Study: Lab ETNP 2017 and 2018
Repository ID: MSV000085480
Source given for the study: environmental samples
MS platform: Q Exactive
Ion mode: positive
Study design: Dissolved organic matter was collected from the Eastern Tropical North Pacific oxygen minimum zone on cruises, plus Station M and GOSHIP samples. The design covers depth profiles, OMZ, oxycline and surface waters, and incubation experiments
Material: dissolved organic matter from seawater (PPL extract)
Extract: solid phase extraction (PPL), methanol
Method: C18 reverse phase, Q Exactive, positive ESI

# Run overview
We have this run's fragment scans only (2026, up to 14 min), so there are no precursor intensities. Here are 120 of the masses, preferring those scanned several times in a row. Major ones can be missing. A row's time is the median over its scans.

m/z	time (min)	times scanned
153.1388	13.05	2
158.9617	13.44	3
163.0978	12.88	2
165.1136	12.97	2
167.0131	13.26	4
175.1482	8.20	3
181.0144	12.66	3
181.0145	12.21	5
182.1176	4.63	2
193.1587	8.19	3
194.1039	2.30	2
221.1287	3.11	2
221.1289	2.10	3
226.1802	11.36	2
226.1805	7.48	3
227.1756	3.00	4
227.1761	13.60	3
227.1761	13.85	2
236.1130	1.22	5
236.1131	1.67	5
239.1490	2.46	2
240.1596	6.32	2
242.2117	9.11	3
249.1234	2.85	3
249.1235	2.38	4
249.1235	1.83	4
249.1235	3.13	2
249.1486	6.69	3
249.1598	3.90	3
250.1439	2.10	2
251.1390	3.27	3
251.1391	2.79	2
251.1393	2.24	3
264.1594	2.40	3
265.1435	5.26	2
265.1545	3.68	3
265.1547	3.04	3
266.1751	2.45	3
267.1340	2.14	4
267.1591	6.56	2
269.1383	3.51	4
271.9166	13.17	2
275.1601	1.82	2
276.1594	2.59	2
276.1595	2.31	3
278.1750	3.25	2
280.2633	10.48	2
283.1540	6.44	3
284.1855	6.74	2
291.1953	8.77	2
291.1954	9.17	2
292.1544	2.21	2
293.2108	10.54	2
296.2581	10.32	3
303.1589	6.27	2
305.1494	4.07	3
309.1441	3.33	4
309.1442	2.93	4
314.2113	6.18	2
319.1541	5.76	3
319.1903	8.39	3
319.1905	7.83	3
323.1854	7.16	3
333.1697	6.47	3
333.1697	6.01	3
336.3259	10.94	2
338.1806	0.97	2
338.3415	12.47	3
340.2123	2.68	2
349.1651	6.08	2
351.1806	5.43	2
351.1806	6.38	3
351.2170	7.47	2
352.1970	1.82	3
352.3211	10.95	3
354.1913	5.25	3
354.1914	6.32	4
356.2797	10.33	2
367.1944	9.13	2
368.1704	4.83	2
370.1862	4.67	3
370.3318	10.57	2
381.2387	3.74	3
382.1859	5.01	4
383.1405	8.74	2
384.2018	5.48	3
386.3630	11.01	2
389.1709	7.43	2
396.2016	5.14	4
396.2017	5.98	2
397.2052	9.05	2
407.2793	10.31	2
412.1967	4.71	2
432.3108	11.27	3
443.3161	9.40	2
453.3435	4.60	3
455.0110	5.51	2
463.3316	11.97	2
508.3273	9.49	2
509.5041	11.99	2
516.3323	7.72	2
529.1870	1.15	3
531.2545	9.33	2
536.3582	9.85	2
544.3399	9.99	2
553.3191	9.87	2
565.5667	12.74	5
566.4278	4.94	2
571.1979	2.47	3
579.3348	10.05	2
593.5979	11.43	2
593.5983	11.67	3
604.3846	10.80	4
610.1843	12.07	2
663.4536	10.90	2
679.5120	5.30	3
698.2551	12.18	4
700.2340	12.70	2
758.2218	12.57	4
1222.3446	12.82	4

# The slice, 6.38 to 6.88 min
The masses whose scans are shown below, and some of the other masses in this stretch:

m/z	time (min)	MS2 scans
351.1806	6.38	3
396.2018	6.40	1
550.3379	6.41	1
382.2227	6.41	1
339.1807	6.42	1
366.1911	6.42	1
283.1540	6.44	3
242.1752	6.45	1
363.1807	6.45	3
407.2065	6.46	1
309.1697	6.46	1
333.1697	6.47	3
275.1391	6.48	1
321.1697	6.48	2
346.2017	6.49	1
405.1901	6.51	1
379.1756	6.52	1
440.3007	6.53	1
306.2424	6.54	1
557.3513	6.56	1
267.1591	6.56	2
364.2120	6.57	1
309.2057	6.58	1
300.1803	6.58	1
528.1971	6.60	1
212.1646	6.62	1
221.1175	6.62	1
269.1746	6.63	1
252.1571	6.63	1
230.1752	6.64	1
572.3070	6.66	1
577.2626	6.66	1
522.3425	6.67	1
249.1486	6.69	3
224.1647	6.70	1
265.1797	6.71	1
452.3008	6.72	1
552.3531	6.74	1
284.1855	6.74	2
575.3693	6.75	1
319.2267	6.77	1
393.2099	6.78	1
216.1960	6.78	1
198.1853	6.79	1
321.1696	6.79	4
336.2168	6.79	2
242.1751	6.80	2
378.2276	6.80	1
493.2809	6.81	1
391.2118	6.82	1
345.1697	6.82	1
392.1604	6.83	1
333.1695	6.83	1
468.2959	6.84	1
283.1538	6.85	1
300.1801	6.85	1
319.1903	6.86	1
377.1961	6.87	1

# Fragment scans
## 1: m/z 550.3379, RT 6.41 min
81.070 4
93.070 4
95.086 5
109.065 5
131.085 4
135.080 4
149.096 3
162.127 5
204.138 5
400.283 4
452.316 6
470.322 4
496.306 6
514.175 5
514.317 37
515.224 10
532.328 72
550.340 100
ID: The ion is best explained as C30H48NO8+.
Peak formulas, by exact mass: 81.070: C6H9+; 93.070: C7H9+; 95.086: C7H11+; 109.065: C7H9O+; 131.085: C10H11+; 135.080: C9H11O+; 149.096: C10H13O+; 162.127: C11H16N+; 204.138: C13H18NO+; 452.316: C29H42NO3+; 496.306: C30H42NO5+ (3 H2O lost); 514.317: C30H44NO6+ (2 H2O lost); 532.328: C30H46NO7+ (H2O lost); 550.340: C30H48NO8+ precursor

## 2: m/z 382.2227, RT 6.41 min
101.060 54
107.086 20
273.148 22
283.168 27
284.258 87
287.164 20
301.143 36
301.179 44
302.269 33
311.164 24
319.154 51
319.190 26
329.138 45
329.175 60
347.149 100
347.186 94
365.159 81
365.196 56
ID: Likely metal adduct ion.

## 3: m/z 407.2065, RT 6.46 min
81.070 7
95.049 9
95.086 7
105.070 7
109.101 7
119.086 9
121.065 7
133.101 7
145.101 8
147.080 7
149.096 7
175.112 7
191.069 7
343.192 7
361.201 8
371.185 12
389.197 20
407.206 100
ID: Likely formula C22H30O7 ([M+H]+, ion C22H31O7+).
Possible structures for C22H30O7 [M+H]+ (probability): COC1=C(C)C2(O)CC(=O)OC3CC4C(C)CC(O)C(=O)C4(C)C(C)(C1=O)C32C 0.05; COC1=CC(C)C2CC3OC(O)C(O)C4C(C)=C(OC)C(=O)C(C2(C)C1=O)C34C 0.04; Picrasin E, COC1=CC(C)C2CC3OC(=O)CC4(O)C(C)C5OCOC5C(C2(C)C1=O)C34C 0.04; something else 0.87
Peak formulas, by exact mass: 81.070: C6H9+; 95.049: C6H7O+; 95.086: C7H11+; 105.070: C8H9+; 109.101: C8H13+; 119.086: C9H11+; 121.065: C8H9O+; 147.080: C10H11O+; 149.096: C10H13O+; 175.112: C12H15O+; 361.201: C21H29O5+ (CH2O2 lost); 371.185: C22H27O5+ (2 H2O lost); 407.206: C22H31O7+ precursor

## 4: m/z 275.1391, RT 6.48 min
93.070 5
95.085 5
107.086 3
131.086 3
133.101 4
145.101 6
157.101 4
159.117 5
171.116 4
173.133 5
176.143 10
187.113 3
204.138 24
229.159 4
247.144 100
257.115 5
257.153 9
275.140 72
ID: Likely formula C15H18N2O3 ([M+H]+, ion C15H19N2O3+).
Peak formulas, by exact mass: 93.070: C7H9+; 95.085: C7H11+; 159.117: C12H15+; 171.116: C13H15+; 173.133: C13H17+; 176.143: C12H18N+ (C3HNO3 lost); 204.138: C13H18NO+ (C2HNO2 lost); 247.144: C14H19N2O2+ (CO lost); 275.140: C15H19N2O3+ precursor

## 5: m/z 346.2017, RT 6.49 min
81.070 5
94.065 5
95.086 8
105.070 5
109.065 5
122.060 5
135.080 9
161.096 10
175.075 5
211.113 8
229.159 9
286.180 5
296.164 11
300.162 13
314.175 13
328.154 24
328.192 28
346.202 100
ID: Tentative composition C20H28NO4+.
Peak formulas, by exact mass: 81.070: C6H9+; 94.065: C6H8N+; 95.086: C7H11+; 105.070: C8H9+; 109.065: C7H9O+; 122.060: C7H8NO+; 135.080: C9H11O+; 161.096: C11H13O+; 175.075: C11H11O2+; 229.159: C16H21O+; 286.180: C18H24NO2+ (C2H4O2 lost); 296.164: C19H22NO2+; 314.175: C19H24NO3+ (CH4O lost); 328.192: C20H26NO3+ (H2O lost); 346.202: C20H28NO4+ precursor

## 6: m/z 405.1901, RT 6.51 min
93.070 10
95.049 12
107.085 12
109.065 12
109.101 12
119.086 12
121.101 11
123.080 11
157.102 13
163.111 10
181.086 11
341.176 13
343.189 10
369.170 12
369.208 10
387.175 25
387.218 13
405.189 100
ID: Tentative composition C22H29O7+.
Peak formulas, by exact mass: 93.070: C7H9+; 95.049: C6H7O+; 107.085: C8H11+; 109.065: C7H9O+; 109.101: C8H13+; 119.086: C9H11+; 123.080: C8H11O+; 157.102: C12H13+; 163.111: C11H15O+; 181.086: C10H13O3+; 341.176: C21H25O4+ (CH2O2 + H2O lost); 369.170: C22H25O5+ (2 H2O lost); 405.189: C22H29O7+ precursor

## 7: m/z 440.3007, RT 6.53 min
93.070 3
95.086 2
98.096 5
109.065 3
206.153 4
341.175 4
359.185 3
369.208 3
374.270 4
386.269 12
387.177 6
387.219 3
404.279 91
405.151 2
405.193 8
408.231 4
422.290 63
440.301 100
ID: Likely formula C24H41NO6 ([M+H]+, ion C24H42NO6+).
Peak formulas, by exact mass: 98.096: C6H12N+; 206.153: C13H20NO+; 374.270: C23H36NO3+; 386.269: C24H36NO3+ (3 H2O lost); 404.279: C24H38NO4+ (2 H2O lost); 422.290: C24H40NO5+ (H2O lost); 440.301: C24H42NO6+ precursor

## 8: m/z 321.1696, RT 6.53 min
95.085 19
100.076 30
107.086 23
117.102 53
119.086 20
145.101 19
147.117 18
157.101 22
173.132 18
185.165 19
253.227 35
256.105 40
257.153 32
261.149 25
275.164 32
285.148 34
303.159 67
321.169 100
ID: Tentative composition C18H25O5+.
Peak formulas, by exact mass: 95.085: C7H11+; 107.086: C8H11+; 119.086: C9H11+; 147.117: C11H15+; 157.101: C12H13+; 173.132: C13H17+; 257.153: C17H21O2+ (CH2O2 + H2O lost); 261.149: C16H21O3+ (C2H4O2 lost); 275.164: C17H23O3+ (CH2O2 lost); 285.148: C18H21O3+ (2 H2O lost); 303.159: C18H23O4+ (H2O lost); 321.169: C18H25O5+ precursor

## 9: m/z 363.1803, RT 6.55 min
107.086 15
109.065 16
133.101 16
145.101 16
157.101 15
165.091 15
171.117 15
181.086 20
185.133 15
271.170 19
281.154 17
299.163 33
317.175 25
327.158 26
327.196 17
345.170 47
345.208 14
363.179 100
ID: Likely formula C20H26O6 ([M+H]+, ion C20H27O6+).
Possible structures for C20H26O6 [M+H]+ (probability): CC1C(=O)C23CC1CCC2C12COC(=O)C1C(C)(C)C(O)CC2OC3=O 0.04; Nodosin, C=C1C(=O)C23CC1CC(O)C2C12COC(O)C1C(C)(C)CCC2OC3=O 0.03; CC1=CC(=O)C(O)C2(C)C1CC1OC(=O)CC3C(C)C(O)C(=O)C2C13C 0.03; something else 0.90
Peak formulas, by exact mass: 107.086: C8H11+; 109.065: C7H9O+; 157.101: C12H13+; 165.091: C10H13O2+; 171.117: C13H15+; 181.086: C10H13O3+; 185.133: C14H17+; 271.170: C18H23O2+ (C2H4O4 lost); 281.154: C19H21O2+; 299.163: C19H23O3+ (CH2O2 + H2O lost); 317.175: C19H25O4+ (CH2O2 lost); 345.170: C20H25O5+ (H2O lost); 363.179: C20H27O6+ precursor

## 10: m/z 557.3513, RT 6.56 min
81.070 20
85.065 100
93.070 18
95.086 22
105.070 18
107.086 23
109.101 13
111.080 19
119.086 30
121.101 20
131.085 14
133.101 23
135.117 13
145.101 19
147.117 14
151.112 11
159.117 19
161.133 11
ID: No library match. Tentative formulas, best first: C30H53O7S+, score 0.23. Low-mass fragments fit 161.133 C12H17+, 159.117 C12H15+, 151.112 C10H15O+, 147.117 C11H15+, 135.117 C10H15+, 131.085 C10H11+, 119.086 C9H11+, 111.080 C7H11O+, 109.101 C8H13+, 107.086 C8H11+, 105.070 C8H9+, 95.086 C7H11+, 93.070 C7H9+, 85.065 C5H9O+, 81.070 C6H9+.

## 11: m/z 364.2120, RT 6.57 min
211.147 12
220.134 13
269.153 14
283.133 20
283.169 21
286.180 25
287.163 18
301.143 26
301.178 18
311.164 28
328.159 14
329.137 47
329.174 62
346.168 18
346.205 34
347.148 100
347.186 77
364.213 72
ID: Composition C20H30NO5+; not identified further.
Peak formulas, by exact mass: 211.147: C16H19+; 220.134: C13H18NO2+; 269.153: C18H21O2+; 283.133: C18H19O3+; 283.169: C19H23O2+; 286.180: C18H24NO2+ (C2H6O3 lost); 287.163: C18H23O3+ (C2H7NO2 lost); 301.143: C18H21O4+; 311.164: C20H23O3+ (2 H2O + NH3 lost); 329.174: C20H25O4+ (H2O + NH3 lost); 347.186: C20H27O5+ (NH3 lost); 364.213: C20H30NO5+ precursor

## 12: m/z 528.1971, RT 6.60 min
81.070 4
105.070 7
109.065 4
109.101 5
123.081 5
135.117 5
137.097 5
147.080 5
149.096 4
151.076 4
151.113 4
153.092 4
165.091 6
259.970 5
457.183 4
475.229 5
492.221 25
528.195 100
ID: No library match. Formula: undetermined. Neutral losses: HCl to 492.221. Low-mass fragments fit 151.076 C9H11O2+, 149.096 C10H13O+, 135.117 C10H15+, 123.081 C8H11O+, 109.101 C8H13+, 109.065 C7H9O+, 105.070 C8H9+, 81.070 C6H9+.

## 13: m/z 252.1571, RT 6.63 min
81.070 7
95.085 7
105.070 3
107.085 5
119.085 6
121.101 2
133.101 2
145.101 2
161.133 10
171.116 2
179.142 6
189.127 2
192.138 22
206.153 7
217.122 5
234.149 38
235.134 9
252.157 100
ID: Composition C12H23NNaO3+; not identified further. Another ion of the same compound would help confirm this.

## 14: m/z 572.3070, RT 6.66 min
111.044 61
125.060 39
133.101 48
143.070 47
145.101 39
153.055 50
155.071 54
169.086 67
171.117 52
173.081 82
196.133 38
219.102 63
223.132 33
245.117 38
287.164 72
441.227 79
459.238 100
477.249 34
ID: Composition C28H46NO11+; not identified further.
Peak formulas, by exact mass: 111.044: C6H7O2+; 125.060: C7H9O2+; 143.070: C7H11O3+; 153.055: C8H9O3+; 155.071: C8H11O3+; 169.086: C9H13O3+; 171.117: C13H15+; 173.081: C8H13O4+; 196.133: C11H18NO2+; 219.102: C13H15O3+; 245.117: C15H17O3+; 287.164: C18H23O3+; 441.227: C26H33O6+; 459.238: C26H35O7+; 477.249: C26H37O8+

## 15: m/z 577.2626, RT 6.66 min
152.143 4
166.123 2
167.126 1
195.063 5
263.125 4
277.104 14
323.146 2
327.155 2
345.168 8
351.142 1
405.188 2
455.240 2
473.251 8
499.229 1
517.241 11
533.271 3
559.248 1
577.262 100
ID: Likely formula C28H42O11 ([M+Na]+, ion C28H42NaO11+).
Peak formulas, by exact mass: 195.063: C8H12NaO4+; 263.125: C13H20NaO4+; 277.104: C13H18NaO5+; 323.146: C15H24NaO6+; 345.168: C18H26NaO5+; 351.142: C16H24NaO7+; 405.188: C20H30NaO7+; 455.240: C25H36NaO6+; 473.251: C25H38NaO7+; 499.229: C26H36NaO8+ (C2H6O3 lost); 517.241: C26H38NaO9+ (C2H4O2 lost); 533.271: C27H42NaO9+ (CO2 lost); 577.262: C28H42NaO11+ precursor

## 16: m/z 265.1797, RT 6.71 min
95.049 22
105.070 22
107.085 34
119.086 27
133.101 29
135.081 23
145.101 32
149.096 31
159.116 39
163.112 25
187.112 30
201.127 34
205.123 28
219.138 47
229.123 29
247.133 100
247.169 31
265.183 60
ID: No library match. Formula: undetermined. Neutral losses: H2O to 247.169, C2H6O to 219.138. Low-mass fragments fit 163.112 C11H15O+, 159.116 C12H15+, 149.096 C10H13O+, 135.081 C9H11O+, 119.086 C9H11+, 107.085 C8H11+, 105.070 C8H9+, 95.049 C6H7O+.

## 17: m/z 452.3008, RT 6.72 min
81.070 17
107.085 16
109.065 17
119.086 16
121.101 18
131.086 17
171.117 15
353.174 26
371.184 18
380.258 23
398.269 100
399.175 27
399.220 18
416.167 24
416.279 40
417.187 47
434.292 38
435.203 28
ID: Composition C25H42NO6+; not identified further.
Peak formulas, by exact mass: 81.070: C6H9+; 107.085: C8H11+; 109.065: C7H9O+; 119.086: C9H11+; 131.086: C10H11+; 171.117: C13H15+; 380.258: C25H34NO2+; 398.269: C25H36NO3+ (3 H2O lost); 416.279: C25H38NO4+ (2 H2O lost)

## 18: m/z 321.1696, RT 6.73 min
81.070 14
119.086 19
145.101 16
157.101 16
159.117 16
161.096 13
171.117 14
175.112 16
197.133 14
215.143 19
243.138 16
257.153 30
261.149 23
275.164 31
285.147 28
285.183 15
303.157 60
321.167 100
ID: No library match. Formula: undetermined. Neutral losses: 2 H2O to 285.147, CH2O2 to 275.164, C2H4O2 to 261.149, CH2O2 + H2O to 257.153. Low-mass fragments fit 171.117 C13H15+, 159.117 C12H15+, 157.101 C12H13+, 119.086 C9H11+, 81.070 C6H9+.

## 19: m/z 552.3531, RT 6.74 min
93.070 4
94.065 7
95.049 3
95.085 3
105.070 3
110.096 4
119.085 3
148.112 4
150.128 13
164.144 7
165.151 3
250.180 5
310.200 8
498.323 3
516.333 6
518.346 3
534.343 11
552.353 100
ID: Composition C30H50NO8+; not identified further.
Peak formulas, by exact mass: 93.070: C7H9+; 94.065: C6H8N+; 95.049: C6H7O+; 95.085: C7H11+; 105.070: C8H9+; 110.096: C7H12N+; 119.085: C9H11+; 148.112: C10H14N+; 150.128: C10H16N+; 164.144: C11H18N+; 250.180: C15H24NO2+; 310.200: C17H28NO4+; 498.323: C30H44NO5+ (3 H2O lost); 516.333: C30H46NO6+ (2 H2O lost); 534.343: C30H48NO7+ (H2O lost); 552.353: C30H50NO8+ precursor

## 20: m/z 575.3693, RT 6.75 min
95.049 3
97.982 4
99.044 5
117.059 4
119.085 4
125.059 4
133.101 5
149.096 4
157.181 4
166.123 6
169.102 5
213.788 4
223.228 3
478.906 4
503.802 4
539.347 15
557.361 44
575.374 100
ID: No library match. Formula: undetermined. Neutral losses: 2 H2O to 539.347. Low-mass fragments fit 149.096 C10H13O+, 125.059 C7H9O2+, 119.085 C9H11+, 99.044 C5H7O2+, 95.049 C6H7O+.

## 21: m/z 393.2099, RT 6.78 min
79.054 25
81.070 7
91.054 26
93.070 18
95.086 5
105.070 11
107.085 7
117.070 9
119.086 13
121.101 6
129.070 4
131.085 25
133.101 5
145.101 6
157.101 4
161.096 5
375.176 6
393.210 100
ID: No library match. Tentative formulas, best first: C22H33O4S+, score 0.23. Low-mass fragments fit 161.096 C11H13O+, 157.101 C12H13+, 131.085 C10H11+, 129.070 C10H9+, 119.086 C9H11+, 117.070 C9H9+, 107.085 C8H11+, 105.070 C8H9+, 95.086 C7H11+, 93.070 C7H9+, 91.054 C7H7+, 81.070 C6H9+, 79.054 C6H7+.

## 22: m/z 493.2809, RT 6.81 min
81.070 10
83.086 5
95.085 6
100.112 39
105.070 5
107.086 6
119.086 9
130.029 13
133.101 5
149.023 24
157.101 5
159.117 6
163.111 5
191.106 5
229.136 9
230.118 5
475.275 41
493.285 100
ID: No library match. Formula: undetermined. Low-mass fragments fit 163.111 C11H15O+, 159.117 C12H15+, 157.101 C12H13+, 119.086 C9H11+, 107.086 C8H11+, 105.070 C8H9+, 100.112 C6H14N+, 95.085 C7H11+, 83.086 C6H11+, 81.070 C6H9+.

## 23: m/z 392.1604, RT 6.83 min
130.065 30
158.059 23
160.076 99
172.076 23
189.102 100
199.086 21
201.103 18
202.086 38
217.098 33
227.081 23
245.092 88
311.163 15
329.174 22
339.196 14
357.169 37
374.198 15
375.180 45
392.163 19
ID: Likely formula C22H21N3O4 ([M+H]+, ion C22H22N3O4+).
Possible structures for C22H21N3O4 [M+H]+ (probability): N#CCCOc1ccc(C2OC(c3c[nH]c4ccccc34)C(=O)NC2CO)cc1 0.22; something else 0.78
Peak formulas, by exact mass: 130.065: C9H8N+; 158.059: C10H8NO+; 160.076: C10H10NO+; 172.076: C11H10NO+; 189.102: C11H13N2O+; 199.086: C12H11N2O+; 201.103: C12H13N2O+; 202.086: C12H12NO2+; 217.098: C12H13N2O2+; 227.081: C13H11N2O2+; 245.092: C13H13N2O3+; 392.163: C22H22N3O4+ precursor

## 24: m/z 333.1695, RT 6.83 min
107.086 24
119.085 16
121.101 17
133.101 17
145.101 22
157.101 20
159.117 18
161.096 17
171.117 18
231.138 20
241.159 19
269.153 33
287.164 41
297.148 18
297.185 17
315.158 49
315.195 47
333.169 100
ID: Composition C19H25O5+; not identified further.
Peak formulas, by exact mass: 107.086: C8H11+; 119.085: C9H11+; 157.101: C12H13+; 159.117: C12H15+; 161.096: C11H13O+; 171.117: C13H15+; 231.138: C15H19O2+; 241.159: C17H21O+ (C2H4O4 lost); 269.153: C18H21O2+ (CH2O2 + H2O lost); 287.164: C18H23O3+ (CH2O2 lost); 297.148: C19H21O3+ (2 H2O lost); 333.169: C19H25O5+ precursor

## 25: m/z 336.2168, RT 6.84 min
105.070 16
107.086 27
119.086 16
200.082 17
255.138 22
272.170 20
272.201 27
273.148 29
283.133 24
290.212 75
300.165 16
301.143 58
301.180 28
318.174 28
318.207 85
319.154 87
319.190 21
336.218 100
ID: Composition C19H30NO4+; not identified further.
Peak formulas, by exact mass: 105.070: C8H9+; 107.086: C8H11+; 119.086: C9H11+; 255.138: C17H19O2+; 272.201: C18H26NO+ (CH2O2 + H2O lost); 273.148: C17H21O3+; 290.212: C18H28NO2+ (CH2O2 lost); 301.180: C19H25O3+ (H2O + NH3 lost); 318.207: C19H28NO3+ (H2O lost); 319.190: C19H27O4+ (NH3 lost); 336.218: C19H30NO4+ precursor

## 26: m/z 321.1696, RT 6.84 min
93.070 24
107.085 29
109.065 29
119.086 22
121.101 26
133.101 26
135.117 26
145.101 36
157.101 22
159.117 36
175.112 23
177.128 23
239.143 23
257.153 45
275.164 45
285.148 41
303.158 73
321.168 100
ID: Likely formula C18H24O5 ([M+H]+, ion C18H25O5+).
Peak formulas, by exact mass: 93.070: C7H9+; 107.085: C8H11+; 109.065: C7H9O+; 119.086: C9H11+; 135.117: C10H15+; 157.101: C12H13+; 159.117: C12H15+; 175.112: C12H15O+; 177.128: C12H17O+; 239.143: C17H19O+; 257.153: C17H21O2+ (CH2O2 + H2O lost); 275.164: C17H23O3+ (CH2O2 lost); 285.148: C18H21O3+ (2 H2O lost); 321.168: C18H25O5+ precursor

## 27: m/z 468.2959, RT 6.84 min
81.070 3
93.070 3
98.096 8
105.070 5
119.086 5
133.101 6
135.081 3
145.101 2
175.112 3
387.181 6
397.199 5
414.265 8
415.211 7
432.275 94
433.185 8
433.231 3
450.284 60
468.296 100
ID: Composition C25H42NO7+; not identified further.
Peak formulas, by exact mass: 98.096: C6H12N+; 105.070: C8H9+; 119.086: C9H11+; 414.265: C25H36NO4+ (3 H2O lost); 432.275: C25H38NO5+ (2 H2O lost); 450.284: C25H40NO6+ (H2O lost); 468.296: C25H42NO7+ precursor

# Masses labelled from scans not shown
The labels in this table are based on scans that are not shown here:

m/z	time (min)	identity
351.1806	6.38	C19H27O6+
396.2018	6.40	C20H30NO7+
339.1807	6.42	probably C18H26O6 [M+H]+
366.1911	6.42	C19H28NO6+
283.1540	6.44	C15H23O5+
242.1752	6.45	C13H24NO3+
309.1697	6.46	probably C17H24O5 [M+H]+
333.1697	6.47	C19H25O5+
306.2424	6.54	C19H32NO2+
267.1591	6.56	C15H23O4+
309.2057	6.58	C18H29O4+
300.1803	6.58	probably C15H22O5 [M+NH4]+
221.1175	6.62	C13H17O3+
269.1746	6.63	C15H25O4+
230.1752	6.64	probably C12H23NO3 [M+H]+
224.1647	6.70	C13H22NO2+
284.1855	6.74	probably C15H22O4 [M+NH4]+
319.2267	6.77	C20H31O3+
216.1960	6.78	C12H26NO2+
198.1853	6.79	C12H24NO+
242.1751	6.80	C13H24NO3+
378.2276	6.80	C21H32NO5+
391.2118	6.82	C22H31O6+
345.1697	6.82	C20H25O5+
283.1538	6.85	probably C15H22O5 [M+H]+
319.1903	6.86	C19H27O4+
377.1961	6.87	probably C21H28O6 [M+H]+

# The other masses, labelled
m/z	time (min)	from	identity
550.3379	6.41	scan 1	C30H48NO8+
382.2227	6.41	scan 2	probably a metal adduct ion
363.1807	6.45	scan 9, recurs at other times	probably C20H26O6 [M+H]+ (perhaps background, or a peak's tail)
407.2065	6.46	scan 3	probably C22H30O7 [M+H]+
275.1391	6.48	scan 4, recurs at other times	probably C15H18N2O3 [M+H]+ (perhaps background, or a peak's tail)
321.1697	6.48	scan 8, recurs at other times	tentatively C18H25O5+ (perhaps background, or a peak's tail)
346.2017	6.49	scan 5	tentatively C20H28NO4+
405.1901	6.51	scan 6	tentatively C22H29O7+
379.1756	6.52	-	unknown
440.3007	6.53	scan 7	probably C24H41NO6 [M+H]+
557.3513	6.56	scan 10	unknown
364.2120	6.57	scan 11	C20H30NO5+
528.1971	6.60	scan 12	unknown
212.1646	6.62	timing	probably [M+H-H2O]+ of the molecule that gives 230.1752 (C12H23NO3)
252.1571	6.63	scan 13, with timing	probably [M+Na]+ of the molecule that gives 230.1752 (C12H23NO3)
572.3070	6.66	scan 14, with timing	probably [M+NH4]+ of the molecule that gives 577.2626 (C28H42O11)
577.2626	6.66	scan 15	probably C28H42O11 [M+Na]+
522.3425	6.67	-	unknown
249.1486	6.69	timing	probably [M+H-H2O]+ of the molecule that gives 284.1855 (C15H22O4)
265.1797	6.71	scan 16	unknown
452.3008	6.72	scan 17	C25H42NO6+
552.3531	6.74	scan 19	C30H50NO8+
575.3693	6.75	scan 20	unknown
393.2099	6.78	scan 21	unknown
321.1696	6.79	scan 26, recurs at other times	probably C18H24O5 [M+H]+ (perhaps background, or a peak's tail)
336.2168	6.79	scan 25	C19H30NO4+
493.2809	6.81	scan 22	unknown
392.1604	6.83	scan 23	probably C22H21N3O4 [M+H]+
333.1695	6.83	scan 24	C19H25O5+
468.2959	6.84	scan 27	C25H42NO7+
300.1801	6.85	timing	probably [M+NH4]+ of the molecule that gives 283.1538 (C15H22O5)

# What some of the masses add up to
- At 6.64 min, 3 masses probably come from one molecule, C12H23NO3: 230.1752 [M+H]+, 252.1571 [M+Na]+ and 212.1646 [M+H-H2O]+.
- At 6.66 min, 2 masses probably come from one molecule, C28H42O11: 577.2626 [M+Na]+ and 572.3070 [M+NH4]+.
- At 6.74 min, 2 masses probably come from one molecule, C15H22O4: 284.1855 [M+NH4]+ and 249.1486 [M+H-H2O]+.
- At 6.85 min, 2 masses probably come from one molecule, C15H22O5: 283.1538 [M+H]+ and 300.1801 [M+NH4]+.